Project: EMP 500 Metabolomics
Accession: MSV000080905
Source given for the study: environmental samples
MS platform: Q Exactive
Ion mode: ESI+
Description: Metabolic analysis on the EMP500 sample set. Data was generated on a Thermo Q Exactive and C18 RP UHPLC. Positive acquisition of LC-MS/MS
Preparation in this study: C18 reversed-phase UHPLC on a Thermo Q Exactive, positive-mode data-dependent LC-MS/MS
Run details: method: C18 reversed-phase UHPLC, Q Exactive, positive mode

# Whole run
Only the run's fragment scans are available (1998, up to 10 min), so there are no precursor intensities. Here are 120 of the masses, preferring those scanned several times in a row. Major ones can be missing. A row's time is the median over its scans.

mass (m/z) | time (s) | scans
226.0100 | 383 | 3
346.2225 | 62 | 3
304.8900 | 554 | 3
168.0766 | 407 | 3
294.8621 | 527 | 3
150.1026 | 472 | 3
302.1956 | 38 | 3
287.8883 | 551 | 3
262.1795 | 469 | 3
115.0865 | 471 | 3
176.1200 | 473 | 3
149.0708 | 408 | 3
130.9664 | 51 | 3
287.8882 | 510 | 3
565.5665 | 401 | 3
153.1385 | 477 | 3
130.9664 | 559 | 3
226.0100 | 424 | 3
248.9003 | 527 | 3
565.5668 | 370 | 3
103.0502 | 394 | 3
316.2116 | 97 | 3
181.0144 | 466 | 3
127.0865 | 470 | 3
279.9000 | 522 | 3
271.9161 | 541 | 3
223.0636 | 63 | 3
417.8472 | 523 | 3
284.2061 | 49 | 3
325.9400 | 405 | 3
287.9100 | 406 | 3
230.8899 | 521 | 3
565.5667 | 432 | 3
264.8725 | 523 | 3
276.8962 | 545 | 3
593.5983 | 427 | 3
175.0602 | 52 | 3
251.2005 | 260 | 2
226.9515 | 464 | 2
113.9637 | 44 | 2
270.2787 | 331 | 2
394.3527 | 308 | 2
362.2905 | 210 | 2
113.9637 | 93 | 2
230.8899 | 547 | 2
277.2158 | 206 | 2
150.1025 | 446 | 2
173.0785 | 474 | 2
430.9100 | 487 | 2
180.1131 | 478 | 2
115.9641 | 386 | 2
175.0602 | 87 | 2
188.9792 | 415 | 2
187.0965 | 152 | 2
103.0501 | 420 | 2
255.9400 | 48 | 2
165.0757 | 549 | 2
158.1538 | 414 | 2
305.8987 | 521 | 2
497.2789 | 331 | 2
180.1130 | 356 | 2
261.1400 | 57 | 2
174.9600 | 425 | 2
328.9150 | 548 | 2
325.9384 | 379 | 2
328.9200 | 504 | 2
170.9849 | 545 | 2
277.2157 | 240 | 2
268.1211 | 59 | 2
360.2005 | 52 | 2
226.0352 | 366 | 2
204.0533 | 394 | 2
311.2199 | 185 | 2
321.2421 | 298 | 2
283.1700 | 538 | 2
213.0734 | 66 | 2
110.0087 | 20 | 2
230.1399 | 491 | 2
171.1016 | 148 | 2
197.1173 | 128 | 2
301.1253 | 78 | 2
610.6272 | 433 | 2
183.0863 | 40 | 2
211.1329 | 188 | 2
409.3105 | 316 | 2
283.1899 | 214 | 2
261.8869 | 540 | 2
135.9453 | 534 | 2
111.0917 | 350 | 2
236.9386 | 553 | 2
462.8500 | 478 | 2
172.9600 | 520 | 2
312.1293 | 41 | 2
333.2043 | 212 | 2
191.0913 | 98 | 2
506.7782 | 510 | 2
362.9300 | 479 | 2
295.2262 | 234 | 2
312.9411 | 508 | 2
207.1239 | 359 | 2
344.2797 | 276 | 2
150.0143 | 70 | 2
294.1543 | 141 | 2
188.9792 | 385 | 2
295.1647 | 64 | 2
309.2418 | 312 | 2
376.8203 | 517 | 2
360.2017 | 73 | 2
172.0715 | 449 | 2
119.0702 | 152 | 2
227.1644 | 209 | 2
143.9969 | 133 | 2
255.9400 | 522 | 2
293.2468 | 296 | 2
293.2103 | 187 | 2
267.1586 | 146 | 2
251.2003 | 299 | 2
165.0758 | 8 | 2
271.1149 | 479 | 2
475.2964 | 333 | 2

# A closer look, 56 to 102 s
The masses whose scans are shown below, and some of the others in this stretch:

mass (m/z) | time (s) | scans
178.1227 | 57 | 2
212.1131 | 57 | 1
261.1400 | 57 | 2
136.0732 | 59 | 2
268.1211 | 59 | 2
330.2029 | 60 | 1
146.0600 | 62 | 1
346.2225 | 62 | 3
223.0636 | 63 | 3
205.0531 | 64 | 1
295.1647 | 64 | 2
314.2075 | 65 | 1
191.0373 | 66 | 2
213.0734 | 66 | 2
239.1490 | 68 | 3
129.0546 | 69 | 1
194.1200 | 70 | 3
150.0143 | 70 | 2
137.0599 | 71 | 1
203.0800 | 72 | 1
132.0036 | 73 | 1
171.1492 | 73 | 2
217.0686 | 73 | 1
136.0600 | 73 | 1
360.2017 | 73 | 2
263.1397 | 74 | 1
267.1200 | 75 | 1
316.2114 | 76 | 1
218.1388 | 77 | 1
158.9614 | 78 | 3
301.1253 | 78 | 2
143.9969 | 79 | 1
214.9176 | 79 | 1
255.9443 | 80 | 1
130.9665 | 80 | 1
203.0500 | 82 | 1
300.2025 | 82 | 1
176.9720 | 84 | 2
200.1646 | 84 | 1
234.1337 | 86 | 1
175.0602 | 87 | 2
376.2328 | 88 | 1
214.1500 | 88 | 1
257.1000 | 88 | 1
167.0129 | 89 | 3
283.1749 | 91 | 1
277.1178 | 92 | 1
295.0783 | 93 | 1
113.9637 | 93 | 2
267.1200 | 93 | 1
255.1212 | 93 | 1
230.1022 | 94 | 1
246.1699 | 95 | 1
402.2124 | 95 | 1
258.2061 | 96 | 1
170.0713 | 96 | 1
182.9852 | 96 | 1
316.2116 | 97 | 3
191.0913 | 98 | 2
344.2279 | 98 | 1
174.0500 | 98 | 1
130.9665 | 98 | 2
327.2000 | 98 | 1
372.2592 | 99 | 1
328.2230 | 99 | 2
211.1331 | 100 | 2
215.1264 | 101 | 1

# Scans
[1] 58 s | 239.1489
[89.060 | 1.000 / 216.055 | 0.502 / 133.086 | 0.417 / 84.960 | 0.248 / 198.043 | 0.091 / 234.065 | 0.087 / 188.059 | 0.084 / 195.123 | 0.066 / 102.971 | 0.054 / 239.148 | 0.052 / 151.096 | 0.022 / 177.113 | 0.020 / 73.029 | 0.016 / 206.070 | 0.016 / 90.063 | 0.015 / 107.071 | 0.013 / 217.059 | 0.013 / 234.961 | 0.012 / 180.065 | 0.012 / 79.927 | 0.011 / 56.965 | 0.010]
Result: Tentatively pentaethylene glycol, OCCOCCOCCOCCOCCO (C10H22O6, [M+H]+). (p = 0.60). Class: Organooxygen compounds. This scan alone may not settle the call.
Ranked candidates for C10H22O6 [M+H]+:
  pentaethylene glycol, OCCOCCOCCOCCOCCO: 60%
  other: 40%
Peaks:
  89.060 C4H9O2+
  133.086 C6H13O3+
  195.123 C8H19O5+ (C2H4O lost)
  239.148 C10H23O6+ (precursor)

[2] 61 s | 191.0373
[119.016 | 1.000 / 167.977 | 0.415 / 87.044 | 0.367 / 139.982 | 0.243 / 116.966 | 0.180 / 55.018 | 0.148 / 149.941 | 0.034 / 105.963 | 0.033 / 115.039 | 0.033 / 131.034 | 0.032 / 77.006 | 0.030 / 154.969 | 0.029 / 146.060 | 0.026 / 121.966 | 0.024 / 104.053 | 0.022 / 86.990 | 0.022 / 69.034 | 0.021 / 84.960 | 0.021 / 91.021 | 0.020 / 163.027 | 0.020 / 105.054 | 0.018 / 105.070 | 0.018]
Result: The ion is C7H11O4S+. (p = 0.91).
Peaks:
  55.018 C3H3O+
  87.044 C4H7O2+
  119.016 C4H7O2S+ (C3H4O2 lost)

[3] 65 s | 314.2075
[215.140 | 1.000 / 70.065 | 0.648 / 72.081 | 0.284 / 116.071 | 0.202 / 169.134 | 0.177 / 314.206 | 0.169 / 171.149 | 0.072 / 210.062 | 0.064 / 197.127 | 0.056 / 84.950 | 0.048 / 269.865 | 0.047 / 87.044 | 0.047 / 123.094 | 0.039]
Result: Ion C15H28N3O4+, likely [M+H]+ of C15H27N3O4; structure open. (p = 0.97).
Ranked candidates for C15H27N3O4 [M+H]+:
  Val-Pro-Val, CC(C)C(N)C(=O)N1CCCC1C(=O)NC(C(=O)O)C(C)C: 22%
  Pro-Val-Val, CC(C)C(NC(=O)C(NC(=O)C1CCCN1)C(C)C)C(=O)O: 8%
  Val-Val-Pro, CC(C)C(N)C(=O)NC(C(=O)N1CCCC1C(=O)O)C(C)C: 6%
  other: 64%
Peaks:
  70.065 C4H8N+
  72.081 C4H10N+
  87.044 C4H7O2+
  116.071 C5H10NO2+
  169.134 C9H17N2O+
  171.149 C9H19N2O+
  215.140 C10H19N2O3+ (C5H9NO lost)
  314.206 C15H28N3O4+ (precursor)

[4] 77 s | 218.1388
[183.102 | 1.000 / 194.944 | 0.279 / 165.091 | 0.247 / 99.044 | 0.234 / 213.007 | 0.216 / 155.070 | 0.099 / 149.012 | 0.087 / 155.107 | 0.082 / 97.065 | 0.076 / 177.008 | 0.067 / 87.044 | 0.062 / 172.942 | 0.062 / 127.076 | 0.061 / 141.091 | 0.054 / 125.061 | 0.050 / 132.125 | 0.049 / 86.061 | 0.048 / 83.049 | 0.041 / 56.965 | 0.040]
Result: Ion C10H20NO4+, likely [M+NH4]+ of C10H16O4; structure open. (p = 0.95).
Ranked candidates for C10H16O4 [M+NH4]+:
  6,9-dioxo-decanoic acid, CC(=O)CCC(=O)CCCCC(=O)O: 34%
  4-(2-methyloxan-2-yl)-4-oxobutanoic acid, CC1(C(=O)CCC(=O)O)CCCCO1: 3%
  other: 63%
Peaks:
  83.049 C5H7O+
  87.044 C4H7O2+
  97.065 C6H9O+
  99.044 C5H7O2+
  127.076 C7H11O2+ (C3H9NO2 lost)
  141.091 C8H13O2+ (C2H7NO2 lost)
  155.070 C8H11O3+
  155.107 C9H15O2+ (CH5NO2 lost)
  165.091 C10H13O2+ (2 H2O + NH3 lost)
  183.102 C10H15O3+ (H2O + NH3 lost)

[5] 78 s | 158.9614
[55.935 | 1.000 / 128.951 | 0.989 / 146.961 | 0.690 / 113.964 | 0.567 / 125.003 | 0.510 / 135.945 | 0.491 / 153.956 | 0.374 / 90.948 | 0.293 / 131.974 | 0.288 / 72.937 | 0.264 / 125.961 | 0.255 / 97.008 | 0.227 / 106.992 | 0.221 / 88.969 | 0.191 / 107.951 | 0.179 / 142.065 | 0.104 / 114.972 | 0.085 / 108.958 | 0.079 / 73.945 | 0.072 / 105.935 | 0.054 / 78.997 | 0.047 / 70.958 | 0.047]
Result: Likely salt cluster ion. (p = 0.80)

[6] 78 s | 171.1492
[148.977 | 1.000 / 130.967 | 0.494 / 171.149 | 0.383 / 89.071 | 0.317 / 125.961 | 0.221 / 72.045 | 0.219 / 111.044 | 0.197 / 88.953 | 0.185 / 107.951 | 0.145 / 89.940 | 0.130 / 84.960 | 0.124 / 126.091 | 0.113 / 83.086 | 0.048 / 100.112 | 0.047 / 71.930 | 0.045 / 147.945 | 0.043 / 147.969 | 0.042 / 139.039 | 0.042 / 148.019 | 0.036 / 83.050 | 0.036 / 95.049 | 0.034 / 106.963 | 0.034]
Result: Tentative composition C9H19N2O+. Much of the strong signal is not assigned to this ion.

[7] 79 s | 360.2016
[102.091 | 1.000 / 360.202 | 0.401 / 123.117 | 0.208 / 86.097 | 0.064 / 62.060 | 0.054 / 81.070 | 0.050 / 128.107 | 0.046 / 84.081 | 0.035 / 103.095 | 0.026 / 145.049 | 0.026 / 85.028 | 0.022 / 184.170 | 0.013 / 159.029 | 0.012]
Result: Ion C17H30NO7+, likely [M+H]+ of C17H29NO7; structure open. (p = 0.92).
Ranked candidates for C17H29NO7 [M+H]+:
  CC1(C)CC(OC(=O)CC(CC(=O)O)C(=O)O)CC(C)(C)N1CCO (in silico): 13%
  other: 87%
Peaks:
  62.060 C2H8NO+
  81.070 C6H9+
  86.097 C5H12N+
  102.091 C5H12NO+
  123.117 C9H15+
  128.107 C7H14NO+
  360.202 C17H30NO7+ (precursor)

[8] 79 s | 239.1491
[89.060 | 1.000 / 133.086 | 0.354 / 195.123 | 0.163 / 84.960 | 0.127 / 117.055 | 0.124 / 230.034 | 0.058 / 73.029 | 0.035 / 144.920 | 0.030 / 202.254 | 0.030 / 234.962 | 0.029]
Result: [M+H]+ of C10H22O6, probably pentaethylene glycol, OCCOCCOCCOCCOCCO. (p = 0.84). Class: Organooxygen compounds.
Ranked candidates for C10H22O6 [M+H]+:
  pentaethylene glycol, OCCOCCOCCOCCOCCO: 84%
  other: 16%
Peaks:
  89.060 C4H9O2+
  117.055 C5H9O3+
  133.086 C6H13O3+
  195.123 C8H19O5+ (C2H4O lost)

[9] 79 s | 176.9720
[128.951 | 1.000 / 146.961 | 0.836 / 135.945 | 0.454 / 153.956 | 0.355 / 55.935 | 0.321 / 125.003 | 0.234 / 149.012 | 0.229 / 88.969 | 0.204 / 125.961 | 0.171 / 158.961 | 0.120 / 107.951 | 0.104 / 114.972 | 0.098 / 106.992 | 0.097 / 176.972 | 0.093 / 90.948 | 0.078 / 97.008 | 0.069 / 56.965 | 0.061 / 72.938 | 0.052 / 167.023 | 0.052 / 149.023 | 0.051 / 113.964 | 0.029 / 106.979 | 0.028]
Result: Likely inorganic or metal-containing ion. (p = 0.80)

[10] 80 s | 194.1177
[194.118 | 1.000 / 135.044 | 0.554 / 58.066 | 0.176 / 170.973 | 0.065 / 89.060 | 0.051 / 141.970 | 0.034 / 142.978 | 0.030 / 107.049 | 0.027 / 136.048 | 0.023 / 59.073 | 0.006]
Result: Ion C11H16NO2+, likely [M]+ of C11H16NO2; structure open. (p = 0.86).
Ranked candidates for C11H16NO2 [M]+:
  (4-carboxyphenyl)methyl-trimethylazanium, C[N+](C)(C)Cc1ccc(C(=O)O)cc1: 57%
  (3-carboxyphenyl)methyl-trimethylazanium, C[N+](C)(C)Cc1cccc(C(=O)O)c1: 6%
  other: 37%
Peaks:
  58.066 C3H8N+
  107.049 C7H7O+ (C4H9NO lost)
  135.044 C8H7O2+ (C3H9N lost)
  194.118 C11H16NO2+ (precursor)

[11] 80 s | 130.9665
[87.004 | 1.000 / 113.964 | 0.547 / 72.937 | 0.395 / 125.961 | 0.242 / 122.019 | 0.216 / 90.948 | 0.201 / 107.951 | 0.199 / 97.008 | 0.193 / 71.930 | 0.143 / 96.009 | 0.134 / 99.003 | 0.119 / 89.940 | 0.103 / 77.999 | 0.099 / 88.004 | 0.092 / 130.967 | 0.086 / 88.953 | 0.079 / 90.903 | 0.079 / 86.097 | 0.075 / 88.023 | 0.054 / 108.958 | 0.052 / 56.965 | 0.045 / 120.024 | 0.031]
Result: Probably not a sample metabolite as such: iron adduct ion, FeC2H5NO2+. (p = 0.97)

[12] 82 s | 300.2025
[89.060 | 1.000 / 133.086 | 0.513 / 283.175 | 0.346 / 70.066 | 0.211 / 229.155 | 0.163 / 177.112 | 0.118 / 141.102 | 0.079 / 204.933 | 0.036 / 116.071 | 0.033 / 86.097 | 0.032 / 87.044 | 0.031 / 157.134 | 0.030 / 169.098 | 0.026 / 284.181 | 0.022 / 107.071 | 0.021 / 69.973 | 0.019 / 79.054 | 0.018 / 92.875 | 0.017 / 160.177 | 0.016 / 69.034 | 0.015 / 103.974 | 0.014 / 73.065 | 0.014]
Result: The ion is C12H30NO7+. (p = 1.00). Class: Organooxygen compounds.
Peaks:
  89.060 C4H9O2+
  133.086 C6H13O3+
  283.175 C12H27O7+ (NH3 lost)

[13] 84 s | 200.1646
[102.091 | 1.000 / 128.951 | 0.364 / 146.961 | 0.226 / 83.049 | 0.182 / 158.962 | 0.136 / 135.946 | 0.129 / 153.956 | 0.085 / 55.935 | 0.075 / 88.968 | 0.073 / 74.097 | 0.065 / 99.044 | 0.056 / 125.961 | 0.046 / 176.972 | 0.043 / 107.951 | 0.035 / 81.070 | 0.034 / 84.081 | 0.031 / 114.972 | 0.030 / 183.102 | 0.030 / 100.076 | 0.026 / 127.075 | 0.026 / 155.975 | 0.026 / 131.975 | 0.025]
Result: The ion is C11H22NO2+. (p = 0.93).
Peaks:
  83.049 C5H7O+
  99.044 C5H7O2+

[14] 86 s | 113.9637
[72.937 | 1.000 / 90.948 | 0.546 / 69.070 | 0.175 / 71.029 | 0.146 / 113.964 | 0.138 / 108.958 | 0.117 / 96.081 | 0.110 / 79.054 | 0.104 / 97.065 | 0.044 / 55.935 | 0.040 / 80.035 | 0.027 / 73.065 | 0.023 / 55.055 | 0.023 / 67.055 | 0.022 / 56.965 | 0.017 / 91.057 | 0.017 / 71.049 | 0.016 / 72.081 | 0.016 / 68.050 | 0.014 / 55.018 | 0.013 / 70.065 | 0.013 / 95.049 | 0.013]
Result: Probably not a sample metabolite as such: iron adduct ion, FeC2H4NO+. (p = 0.97)

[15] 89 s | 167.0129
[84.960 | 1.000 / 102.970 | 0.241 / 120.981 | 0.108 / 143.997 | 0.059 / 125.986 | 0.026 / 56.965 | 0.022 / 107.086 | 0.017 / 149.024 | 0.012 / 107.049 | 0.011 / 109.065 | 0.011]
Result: Likely inorganic or metal-containing ion. (p = 0.80)

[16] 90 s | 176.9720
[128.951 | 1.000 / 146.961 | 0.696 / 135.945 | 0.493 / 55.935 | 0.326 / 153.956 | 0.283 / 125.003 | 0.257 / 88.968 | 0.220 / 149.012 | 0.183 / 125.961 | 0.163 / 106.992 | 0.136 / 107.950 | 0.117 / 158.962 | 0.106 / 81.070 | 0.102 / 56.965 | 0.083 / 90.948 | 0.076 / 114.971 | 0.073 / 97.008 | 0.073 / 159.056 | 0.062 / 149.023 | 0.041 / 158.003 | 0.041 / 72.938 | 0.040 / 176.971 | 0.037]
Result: Likely inorganic or metal-containing ion. (p = 0.80)

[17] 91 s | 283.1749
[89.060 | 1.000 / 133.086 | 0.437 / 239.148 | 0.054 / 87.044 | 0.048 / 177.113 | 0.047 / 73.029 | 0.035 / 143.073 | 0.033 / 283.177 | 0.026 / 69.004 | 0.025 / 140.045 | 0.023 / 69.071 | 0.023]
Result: Neutral formula C12H26O7 ([M+H]+); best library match Hexaethylene glycol, SMILES OCCOCCOCCOCCOCCOCCO.
Peaks:
  87.044 C4H7O2+
  89.060 C4H9O2+
  133.086 C6H13O3+
  177.113 C8H17O4+
  239.148 C10H23O6+ (C2H4O lost)
  283.177 C12H27O7+ (precursor)

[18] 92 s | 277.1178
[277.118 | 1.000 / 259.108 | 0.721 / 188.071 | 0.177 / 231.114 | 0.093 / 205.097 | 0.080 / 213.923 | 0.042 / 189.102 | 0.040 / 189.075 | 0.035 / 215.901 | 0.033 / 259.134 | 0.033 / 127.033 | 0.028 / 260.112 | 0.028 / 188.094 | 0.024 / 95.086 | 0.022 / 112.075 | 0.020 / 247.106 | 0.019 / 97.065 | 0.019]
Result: Ion C14H17N2O4+, likely [M+H]+ of C14H16N2O4; structure open. (p = 0.82).
Peaks:
  188.071 C11H10NO2+ (C3H7NO2 lost)
  189.102 C11H13N2O+ (C3H4O3 lost)
  205.097 C11H13N2O2+ (C3H4O2 lost)
  231.114 C13H15N2O2+ (CH2O2 lost)
  259.108 C14H15N2O3+ (H2O lost)
  277.118 C14H17N2O4+ (precursor)

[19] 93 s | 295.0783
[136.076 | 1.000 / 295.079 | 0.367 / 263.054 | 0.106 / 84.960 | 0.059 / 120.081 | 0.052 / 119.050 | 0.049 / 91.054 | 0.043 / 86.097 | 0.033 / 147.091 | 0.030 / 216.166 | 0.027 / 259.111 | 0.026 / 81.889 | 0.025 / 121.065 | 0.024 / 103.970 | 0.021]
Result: Tentative composition C12H16NaO7+. This ion alone may not settle the call. Much of the strong signal is not assigned to this ion.

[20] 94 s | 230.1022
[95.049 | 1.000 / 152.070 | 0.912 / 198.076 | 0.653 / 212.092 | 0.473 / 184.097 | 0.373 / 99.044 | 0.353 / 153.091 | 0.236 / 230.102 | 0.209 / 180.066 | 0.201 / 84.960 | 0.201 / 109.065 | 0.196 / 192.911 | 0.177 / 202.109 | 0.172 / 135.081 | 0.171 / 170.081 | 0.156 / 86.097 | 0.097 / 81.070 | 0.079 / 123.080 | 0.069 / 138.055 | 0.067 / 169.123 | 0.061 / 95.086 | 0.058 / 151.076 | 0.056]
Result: Ion C10H16NO5+, likely [M+H]+ of C10H15NO5; structure open. (p = 0.84).
Peaks:
  81.070 C6H9+
  86.097 C5H12N+
  95.049 C6H7O+
  95.086 C7H11+
  99.044 C5H7O2+
  109.065 C7H9O+
  123.080 C8H11O+
  135.081 C9H11O+ (CH5NO4 lost)
  138.055 C7H8NO2+ (C3H8O3 lost)
  151.076 C9H11O2+ (CH5NO3 lost)
  152.070 C8H10NO2+ (C2H6O3 lost)
  153.091 C9H13O2+ (CH3NO3 lost)
  170.081 C8H12NO3+ (C2H4O2 lost)
  180.066 C9H10NO3+
  184.097 C9H14NO3+ (CH2O2 lost)
  198.076 C9H12NO4+ (CH4O lost)
  212.092 C10H14NO4+ (H2O lost)
  230.102 C10H16NO5+ (precursor)

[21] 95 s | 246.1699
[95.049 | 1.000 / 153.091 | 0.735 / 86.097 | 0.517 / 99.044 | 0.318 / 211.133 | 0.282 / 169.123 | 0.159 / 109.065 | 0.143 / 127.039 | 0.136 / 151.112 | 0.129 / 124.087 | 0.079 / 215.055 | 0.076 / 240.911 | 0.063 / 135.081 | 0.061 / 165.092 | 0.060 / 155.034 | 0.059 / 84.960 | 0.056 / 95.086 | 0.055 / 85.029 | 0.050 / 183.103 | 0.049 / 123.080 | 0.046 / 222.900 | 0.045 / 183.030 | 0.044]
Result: The ion is C12H24NO4+. (p = 1.00).
Peaks:
  85.029 C4H5O2+
  95.049 C6H7O+
  95.086 C7H11+
  99.044 C5H7O2+
  109.065 C7H9O+
  123.080 C8H11O+
  127.039 C6H7O3+
  135.081 C9H11O+
  151.112 C10H15O+
  153.091 C9H13O2+
  165.092 C10H13O2+
  169.123 C10H17O2+ (C2H7NO2 lost)
  211.133 C12H19O3+ (H2O + NH3 lost)

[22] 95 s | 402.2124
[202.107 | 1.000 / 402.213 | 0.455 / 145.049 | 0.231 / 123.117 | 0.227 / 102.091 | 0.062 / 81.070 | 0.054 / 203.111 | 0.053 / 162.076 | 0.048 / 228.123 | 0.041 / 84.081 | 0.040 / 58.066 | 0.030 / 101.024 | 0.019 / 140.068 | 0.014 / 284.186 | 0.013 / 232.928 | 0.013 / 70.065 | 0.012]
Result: Ion C19H32NO8+, likely [M+H]+ of C19H31NO8; structure open. (p = 0.98).
Ranked candidates for C19H31NO8 [M+H]+:
  CC1(C)CC(OC(=O)CCC(=O)O)CC(C)(C)N1CCOC(=O)CCC(=O)O (in silico): 22%
  other: 78%
Peaks:
  81.070 C6H9+
  102.091 C5H12NO+
  123.117 C9H15+
  145.049 C6H9O4+
  162.076 C6H12NO4+
  202.107 C9H16NO4+
  228.123 C11H18NO4+
  402.213 C19H32NO8+ (precursor)

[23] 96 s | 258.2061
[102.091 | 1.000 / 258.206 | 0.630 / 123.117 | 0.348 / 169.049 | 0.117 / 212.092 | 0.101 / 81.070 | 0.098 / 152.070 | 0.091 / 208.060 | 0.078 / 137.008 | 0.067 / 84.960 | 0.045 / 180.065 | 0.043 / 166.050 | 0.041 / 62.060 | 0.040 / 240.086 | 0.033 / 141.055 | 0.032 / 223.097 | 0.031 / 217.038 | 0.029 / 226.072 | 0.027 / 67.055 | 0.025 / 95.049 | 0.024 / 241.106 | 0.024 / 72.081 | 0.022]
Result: The ion is C14H28NO3+. (p = 0.98).
Peaks:
  81.070 C6H9+
  102.091 C5H12NO+
  123.117 C9H15+
  258.206 C14H28NO3+ (precursor)

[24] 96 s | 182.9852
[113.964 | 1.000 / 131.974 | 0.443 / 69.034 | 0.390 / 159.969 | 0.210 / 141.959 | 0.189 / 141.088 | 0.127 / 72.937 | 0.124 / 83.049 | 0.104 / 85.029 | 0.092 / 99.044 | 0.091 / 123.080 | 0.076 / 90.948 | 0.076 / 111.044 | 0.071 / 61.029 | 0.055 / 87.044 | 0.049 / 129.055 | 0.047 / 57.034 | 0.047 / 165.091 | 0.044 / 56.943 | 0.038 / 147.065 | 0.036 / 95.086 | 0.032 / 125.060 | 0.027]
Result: Probably not a sample metabolite as such: iron adduct ion, FeC5H7N2O2+. This scan alone may not settle the call. (p = 0.92)

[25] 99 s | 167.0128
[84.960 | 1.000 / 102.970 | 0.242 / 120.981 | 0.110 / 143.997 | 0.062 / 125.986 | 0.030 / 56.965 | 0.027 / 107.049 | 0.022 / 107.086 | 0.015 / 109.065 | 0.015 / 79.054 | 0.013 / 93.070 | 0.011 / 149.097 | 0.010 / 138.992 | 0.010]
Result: Likely inorganic or metal-containing ion. (p = 0.80)

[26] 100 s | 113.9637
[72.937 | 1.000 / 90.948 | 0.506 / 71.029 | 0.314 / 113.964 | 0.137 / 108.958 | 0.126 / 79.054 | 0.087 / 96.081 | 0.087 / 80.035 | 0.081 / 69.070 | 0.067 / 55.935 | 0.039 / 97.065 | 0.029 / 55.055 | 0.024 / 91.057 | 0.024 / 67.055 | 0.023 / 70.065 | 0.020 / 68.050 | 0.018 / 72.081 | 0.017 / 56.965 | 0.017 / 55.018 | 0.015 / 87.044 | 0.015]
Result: Probably not a sample metabolite as such: iron adduct ion, FeC2H4NO+. (p = 0.97)

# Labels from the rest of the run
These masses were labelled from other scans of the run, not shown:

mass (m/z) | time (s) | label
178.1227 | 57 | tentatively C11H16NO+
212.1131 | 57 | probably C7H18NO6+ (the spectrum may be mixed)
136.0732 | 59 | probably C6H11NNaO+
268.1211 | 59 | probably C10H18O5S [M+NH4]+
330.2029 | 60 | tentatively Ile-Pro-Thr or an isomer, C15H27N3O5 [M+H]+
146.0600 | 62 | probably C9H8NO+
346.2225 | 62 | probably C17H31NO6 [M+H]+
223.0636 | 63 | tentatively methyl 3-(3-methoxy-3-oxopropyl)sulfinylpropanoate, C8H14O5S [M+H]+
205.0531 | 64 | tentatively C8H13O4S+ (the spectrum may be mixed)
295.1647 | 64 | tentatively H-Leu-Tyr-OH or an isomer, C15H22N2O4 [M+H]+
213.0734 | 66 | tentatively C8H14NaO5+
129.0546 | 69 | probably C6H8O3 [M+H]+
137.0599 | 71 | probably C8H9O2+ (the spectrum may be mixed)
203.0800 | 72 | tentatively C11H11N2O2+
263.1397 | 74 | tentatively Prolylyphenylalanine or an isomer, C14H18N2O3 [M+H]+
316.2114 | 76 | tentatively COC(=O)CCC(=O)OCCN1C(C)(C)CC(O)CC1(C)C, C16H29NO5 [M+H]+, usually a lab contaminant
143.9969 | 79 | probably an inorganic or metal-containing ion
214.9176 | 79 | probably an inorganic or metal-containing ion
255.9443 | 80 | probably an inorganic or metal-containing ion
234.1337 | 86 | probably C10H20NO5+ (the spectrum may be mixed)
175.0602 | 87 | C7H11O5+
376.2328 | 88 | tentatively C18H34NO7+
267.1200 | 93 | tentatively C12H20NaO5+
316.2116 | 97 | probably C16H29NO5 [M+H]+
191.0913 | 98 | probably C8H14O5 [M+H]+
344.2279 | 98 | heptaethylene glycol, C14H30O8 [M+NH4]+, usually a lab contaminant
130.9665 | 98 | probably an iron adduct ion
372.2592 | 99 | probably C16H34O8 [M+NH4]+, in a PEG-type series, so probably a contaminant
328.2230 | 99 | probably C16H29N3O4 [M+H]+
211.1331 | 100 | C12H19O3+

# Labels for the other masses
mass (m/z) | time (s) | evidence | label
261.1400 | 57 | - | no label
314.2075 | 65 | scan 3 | probably C15H27N3O4 [M+H]+
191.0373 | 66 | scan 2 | C7H11O4S+
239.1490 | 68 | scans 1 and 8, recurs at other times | likely pentaethylene glycol, C10H22O6 [M+H]+, usually a lab contaminant (perhaps background, or a peak's tail)
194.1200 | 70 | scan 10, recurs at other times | probably C11H16NO2 [M]+ (perhaps background, or a peak's tail)
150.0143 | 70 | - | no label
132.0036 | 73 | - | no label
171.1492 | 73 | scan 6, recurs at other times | tentatively C9H19N2O+ (the spectrum may be mixed) (perhaps background, or a peak's tail)
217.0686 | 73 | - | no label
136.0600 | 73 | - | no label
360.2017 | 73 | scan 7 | probably C17H29NO7 [M+H]+
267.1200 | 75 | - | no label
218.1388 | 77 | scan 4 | probably C10H16O4 [M+NH4]+
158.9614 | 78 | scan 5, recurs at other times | probably a salt cluster ion (perhaps background, or a peak's tail)
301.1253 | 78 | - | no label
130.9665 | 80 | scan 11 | probably an iron adduct ion
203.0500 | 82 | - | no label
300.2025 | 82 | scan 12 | C12H30NO7+
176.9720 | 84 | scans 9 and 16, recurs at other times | probably an inorganic or metal-containing ion (perhaps background, or a peak's tail)
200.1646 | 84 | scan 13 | C11H22NO2+
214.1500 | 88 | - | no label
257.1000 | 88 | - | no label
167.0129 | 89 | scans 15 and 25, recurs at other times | probably an inorganic or metal-containing ion (perhaps background, or a peak's tail)
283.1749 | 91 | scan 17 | putatively Hexaethylene glycol, C12H26O7 [M+H]+, usually a lab contaminant
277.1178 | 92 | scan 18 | probably C14H16N2O4 [M+H]+
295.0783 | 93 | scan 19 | tentatively C12H16NaO7+ (the spectrum may be mixed)
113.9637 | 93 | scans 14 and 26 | probably an iron adduct ion
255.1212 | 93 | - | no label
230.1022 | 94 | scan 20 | probably C10H15NO5 [M+H]+
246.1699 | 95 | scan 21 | C12H24NO4+
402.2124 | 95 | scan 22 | probably C19H31NO8 [M+H]+
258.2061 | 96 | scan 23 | C14H28NO3+
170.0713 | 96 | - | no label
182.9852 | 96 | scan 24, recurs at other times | probably an iron adduct ion (perhaps background, or a peak's tail)
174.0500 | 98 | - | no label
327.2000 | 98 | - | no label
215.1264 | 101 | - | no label